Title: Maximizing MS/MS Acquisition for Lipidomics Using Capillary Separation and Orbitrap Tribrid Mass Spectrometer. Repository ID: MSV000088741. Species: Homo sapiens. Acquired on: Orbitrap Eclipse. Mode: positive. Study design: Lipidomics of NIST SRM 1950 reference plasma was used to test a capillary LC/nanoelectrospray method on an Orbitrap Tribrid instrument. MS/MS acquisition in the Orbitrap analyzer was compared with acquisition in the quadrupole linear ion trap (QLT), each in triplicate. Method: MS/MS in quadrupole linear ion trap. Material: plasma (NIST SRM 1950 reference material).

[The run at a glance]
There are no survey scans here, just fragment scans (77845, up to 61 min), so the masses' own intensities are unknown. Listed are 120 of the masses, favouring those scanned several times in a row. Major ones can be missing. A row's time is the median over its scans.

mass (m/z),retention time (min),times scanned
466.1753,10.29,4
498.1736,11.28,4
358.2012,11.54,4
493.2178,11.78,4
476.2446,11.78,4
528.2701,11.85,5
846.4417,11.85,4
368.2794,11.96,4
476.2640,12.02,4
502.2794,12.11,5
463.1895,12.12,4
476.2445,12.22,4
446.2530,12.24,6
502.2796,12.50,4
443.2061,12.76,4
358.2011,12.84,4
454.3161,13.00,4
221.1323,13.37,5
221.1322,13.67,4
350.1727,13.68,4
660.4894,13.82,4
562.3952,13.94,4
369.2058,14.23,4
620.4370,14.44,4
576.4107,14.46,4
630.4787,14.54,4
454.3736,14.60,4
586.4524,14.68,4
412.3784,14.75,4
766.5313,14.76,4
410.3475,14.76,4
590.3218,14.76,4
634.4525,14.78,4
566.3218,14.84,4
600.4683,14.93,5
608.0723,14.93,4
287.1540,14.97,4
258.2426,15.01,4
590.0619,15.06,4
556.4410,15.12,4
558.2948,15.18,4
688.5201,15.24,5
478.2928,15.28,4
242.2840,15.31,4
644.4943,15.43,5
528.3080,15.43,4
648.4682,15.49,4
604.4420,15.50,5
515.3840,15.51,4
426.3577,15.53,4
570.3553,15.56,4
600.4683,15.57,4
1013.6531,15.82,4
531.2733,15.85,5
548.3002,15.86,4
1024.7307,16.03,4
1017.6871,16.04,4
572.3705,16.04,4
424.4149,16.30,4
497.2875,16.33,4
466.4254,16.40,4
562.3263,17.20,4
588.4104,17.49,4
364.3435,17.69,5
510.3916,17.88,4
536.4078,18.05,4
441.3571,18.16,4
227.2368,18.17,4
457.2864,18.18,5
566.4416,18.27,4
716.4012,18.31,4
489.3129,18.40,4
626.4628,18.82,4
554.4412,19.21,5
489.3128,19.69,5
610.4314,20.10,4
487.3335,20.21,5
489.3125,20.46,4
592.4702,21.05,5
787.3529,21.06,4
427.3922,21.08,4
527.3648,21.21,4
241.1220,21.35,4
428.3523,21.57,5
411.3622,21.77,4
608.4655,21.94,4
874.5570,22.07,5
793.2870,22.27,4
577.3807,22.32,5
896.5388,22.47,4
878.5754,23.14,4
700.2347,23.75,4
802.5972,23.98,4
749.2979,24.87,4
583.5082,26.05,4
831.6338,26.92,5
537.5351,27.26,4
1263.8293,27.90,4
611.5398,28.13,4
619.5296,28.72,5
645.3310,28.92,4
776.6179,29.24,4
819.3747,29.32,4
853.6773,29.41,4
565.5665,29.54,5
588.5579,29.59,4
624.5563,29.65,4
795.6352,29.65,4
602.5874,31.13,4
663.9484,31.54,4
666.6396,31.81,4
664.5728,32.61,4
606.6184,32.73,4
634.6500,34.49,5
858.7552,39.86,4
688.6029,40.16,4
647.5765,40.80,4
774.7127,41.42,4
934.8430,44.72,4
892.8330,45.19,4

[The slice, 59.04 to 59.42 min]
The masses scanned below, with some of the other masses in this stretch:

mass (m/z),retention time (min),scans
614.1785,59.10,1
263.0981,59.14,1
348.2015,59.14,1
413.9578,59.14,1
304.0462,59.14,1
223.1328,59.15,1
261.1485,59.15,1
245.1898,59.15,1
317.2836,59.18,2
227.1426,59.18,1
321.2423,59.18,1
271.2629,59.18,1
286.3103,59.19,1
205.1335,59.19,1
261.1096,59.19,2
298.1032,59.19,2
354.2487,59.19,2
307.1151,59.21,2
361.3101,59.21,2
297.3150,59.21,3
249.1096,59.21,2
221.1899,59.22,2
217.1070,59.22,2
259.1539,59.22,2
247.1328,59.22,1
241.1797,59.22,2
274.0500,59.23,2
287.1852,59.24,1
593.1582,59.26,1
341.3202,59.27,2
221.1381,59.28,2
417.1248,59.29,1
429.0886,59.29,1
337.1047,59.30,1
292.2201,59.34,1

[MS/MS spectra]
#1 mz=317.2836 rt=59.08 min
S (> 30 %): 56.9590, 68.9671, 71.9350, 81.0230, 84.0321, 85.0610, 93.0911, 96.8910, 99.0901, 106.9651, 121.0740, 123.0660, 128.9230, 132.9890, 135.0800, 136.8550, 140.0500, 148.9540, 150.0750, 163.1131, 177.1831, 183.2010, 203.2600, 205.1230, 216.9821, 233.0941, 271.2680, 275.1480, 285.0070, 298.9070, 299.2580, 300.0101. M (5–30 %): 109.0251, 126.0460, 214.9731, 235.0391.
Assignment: Not annotated.

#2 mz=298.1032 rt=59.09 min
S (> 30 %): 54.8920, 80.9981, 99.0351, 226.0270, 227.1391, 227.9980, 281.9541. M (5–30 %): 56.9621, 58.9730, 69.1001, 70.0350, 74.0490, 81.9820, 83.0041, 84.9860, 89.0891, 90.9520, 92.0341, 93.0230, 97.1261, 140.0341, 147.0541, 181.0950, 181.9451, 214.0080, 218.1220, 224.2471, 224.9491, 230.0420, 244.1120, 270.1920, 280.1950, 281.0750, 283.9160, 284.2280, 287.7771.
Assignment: Neutral losses: NH3 to 281.0750.

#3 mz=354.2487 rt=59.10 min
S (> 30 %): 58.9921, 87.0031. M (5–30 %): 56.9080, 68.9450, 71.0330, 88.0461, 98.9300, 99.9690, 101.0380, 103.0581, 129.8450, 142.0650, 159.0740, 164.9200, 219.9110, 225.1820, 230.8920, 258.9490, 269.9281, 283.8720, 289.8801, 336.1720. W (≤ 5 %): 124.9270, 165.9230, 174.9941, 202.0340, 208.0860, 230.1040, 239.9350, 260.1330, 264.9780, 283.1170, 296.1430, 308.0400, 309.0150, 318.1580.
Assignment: Not annotated.

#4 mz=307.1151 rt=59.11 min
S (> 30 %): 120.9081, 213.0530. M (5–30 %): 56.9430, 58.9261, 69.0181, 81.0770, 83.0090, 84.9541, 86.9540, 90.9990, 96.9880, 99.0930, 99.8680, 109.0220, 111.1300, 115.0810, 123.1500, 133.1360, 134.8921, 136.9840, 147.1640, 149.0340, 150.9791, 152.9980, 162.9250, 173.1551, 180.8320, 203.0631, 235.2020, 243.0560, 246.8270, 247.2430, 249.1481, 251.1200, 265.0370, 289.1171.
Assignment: Tentative composition C14H20NaO6+. This ion alone may not settle the call. Some main peaks are unassigned, so the spectrum may be mixed.

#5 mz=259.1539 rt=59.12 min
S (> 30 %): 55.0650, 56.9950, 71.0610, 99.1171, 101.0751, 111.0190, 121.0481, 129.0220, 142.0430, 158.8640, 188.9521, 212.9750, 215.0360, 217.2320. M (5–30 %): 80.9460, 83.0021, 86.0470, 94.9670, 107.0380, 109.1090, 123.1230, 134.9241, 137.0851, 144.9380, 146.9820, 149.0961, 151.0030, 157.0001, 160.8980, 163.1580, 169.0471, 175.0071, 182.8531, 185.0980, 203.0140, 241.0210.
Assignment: Unassigned.

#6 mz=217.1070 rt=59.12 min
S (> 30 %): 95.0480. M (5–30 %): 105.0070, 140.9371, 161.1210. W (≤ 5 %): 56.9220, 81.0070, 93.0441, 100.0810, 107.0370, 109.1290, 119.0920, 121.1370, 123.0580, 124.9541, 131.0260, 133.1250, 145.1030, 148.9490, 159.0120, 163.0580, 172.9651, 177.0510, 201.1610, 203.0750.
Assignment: Tentative composition C10H17O5+. This ion alone may not settle the call. Estimated probability 0.72.
Peaks:
  95.0480 = C6H7O+

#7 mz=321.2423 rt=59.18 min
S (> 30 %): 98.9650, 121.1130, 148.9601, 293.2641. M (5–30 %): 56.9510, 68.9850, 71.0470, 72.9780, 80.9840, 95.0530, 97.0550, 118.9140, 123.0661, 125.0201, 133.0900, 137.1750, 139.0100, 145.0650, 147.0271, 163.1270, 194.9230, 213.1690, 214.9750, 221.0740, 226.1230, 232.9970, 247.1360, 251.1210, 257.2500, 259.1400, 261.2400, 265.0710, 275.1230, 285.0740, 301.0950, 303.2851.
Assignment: Tentative composition C20H33O3+. Some main peaks are unassigned, so the spectrum may be mixed.

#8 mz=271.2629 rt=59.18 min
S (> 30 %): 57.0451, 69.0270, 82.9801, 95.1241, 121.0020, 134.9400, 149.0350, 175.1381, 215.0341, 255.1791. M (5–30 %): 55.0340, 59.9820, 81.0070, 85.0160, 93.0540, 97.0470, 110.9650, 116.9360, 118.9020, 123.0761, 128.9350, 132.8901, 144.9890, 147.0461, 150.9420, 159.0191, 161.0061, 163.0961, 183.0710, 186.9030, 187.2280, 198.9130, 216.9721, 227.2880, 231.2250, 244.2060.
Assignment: Tentative composition C17H35O2+. Some main peaks are unassigned, so the spectrum may be mixed.

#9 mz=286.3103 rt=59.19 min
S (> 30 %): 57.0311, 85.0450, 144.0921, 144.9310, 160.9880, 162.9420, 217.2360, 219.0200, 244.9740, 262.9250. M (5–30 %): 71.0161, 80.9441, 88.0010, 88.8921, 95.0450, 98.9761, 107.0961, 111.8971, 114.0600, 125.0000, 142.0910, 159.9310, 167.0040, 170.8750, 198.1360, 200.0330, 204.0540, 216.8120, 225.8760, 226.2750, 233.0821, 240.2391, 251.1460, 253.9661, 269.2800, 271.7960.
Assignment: Tentative composition C18H40NO+. Some main peaks are unassigned, so the spectrum may be mixed.

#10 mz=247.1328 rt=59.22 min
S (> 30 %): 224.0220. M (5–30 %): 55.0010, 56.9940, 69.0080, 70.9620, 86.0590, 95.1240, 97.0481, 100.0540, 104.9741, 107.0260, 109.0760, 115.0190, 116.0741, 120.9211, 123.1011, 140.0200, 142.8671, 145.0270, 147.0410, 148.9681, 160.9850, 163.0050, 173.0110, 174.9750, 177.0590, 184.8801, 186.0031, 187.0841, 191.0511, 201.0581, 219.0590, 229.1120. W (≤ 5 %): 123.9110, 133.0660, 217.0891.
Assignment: Not annotated.

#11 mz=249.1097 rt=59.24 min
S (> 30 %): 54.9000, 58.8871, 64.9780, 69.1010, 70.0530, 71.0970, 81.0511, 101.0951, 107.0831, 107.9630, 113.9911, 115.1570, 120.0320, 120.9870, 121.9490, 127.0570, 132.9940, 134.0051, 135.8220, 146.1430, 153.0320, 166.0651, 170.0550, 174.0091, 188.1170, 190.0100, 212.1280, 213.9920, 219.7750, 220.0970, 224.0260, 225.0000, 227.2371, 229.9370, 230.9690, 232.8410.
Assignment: The ion is C12H18NaO4+. This ion alone may not settle the call.

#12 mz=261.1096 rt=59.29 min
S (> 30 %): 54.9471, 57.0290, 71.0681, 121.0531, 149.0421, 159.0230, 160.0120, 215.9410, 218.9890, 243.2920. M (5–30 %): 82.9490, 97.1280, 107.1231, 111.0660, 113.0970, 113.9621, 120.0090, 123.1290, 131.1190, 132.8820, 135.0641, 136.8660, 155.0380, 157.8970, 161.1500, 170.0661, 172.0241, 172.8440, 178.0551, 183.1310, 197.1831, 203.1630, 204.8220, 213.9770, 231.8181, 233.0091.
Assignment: Tentative composition C13H18NaO4+. Some main peaks are unassigned, so the spectrum may be mixed.

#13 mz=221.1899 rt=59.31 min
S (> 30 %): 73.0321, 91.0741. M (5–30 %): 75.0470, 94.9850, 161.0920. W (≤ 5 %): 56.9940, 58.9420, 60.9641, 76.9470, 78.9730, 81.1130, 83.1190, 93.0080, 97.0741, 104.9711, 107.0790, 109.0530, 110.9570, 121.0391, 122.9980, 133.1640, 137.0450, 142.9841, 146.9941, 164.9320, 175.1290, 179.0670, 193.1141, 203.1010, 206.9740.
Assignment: Tentative composition C15H25O+. Some main peaks are unassigned, so the spectrum may be mixed.

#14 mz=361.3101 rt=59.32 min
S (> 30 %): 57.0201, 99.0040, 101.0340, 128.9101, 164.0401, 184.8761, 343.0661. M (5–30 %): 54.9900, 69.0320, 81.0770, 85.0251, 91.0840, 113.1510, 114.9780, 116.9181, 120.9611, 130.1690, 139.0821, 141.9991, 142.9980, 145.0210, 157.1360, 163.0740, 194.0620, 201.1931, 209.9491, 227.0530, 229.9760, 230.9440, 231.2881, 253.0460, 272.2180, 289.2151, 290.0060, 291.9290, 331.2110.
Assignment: Unknown.

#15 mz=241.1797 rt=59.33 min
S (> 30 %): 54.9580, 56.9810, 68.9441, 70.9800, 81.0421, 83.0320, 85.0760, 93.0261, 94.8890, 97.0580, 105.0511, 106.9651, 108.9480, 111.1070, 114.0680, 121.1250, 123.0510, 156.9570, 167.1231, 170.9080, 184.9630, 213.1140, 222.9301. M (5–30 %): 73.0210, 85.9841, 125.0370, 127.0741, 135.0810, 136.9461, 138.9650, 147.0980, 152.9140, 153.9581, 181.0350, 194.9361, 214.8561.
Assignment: No annotation.

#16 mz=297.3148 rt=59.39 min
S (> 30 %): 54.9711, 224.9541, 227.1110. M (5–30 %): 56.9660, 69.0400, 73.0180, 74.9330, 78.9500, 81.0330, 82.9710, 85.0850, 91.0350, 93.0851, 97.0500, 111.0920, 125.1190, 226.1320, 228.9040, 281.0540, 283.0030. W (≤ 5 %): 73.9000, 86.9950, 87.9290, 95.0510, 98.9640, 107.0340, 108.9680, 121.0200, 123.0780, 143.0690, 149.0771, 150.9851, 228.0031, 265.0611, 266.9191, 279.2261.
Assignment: Unknown.

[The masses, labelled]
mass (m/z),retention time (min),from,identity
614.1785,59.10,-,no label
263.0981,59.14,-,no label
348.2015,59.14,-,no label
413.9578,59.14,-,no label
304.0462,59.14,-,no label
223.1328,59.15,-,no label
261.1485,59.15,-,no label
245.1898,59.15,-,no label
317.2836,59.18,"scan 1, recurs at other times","no label (perhaps background, or a peak's tail)"
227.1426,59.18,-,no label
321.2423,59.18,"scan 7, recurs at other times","tentatively C20H33O3+ (the spectrum may be mixed) (perhaps background, or a peak's tail)"
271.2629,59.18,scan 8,tentatively C17H35O2+ (the spectrum may be mixed)
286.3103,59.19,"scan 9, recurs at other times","tentatively C18H40NO+ (the spectrum may be mixed) (perhaps background, or a peak's tail)"
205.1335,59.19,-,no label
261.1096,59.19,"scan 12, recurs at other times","tentatively C13H18NaO4+ (the spectrum may be mixed) (perhaps background, or a peak's tail)"
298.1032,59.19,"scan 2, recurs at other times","no label (perhaps background, or a peak's tail)"
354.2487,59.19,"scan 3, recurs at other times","no label (perhaps background, or a peak's tail)"
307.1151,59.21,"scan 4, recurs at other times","tentatively C14H20NaO6+ (the spectrum may be mixed) (perhaps background, or a peak's tail)"
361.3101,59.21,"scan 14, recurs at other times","no label (perhaps background, or a peak's tail)"
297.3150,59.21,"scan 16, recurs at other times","no label (perhaps background, or a peak's tail)"
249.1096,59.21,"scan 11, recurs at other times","probably C12H18NaO4+ (perhaps background, or a peak's tail)"
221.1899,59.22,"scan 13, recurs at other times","tentatively C15H25O+ (the spectrum may be mixed) (perhaps background, or a peak's tail)"
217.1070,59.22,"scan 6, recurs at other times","tentatively C10H17O5+ (perhaps background, or a peak's tail)"
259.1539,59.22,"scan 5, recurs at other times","no label (perhaps background, or a peak's tail)"
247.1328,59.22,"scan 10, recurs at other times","no label (perhaps background, or a peak's tail)"
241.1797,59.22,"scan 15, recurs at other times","no label (perhaps background, or a peak's tail)"
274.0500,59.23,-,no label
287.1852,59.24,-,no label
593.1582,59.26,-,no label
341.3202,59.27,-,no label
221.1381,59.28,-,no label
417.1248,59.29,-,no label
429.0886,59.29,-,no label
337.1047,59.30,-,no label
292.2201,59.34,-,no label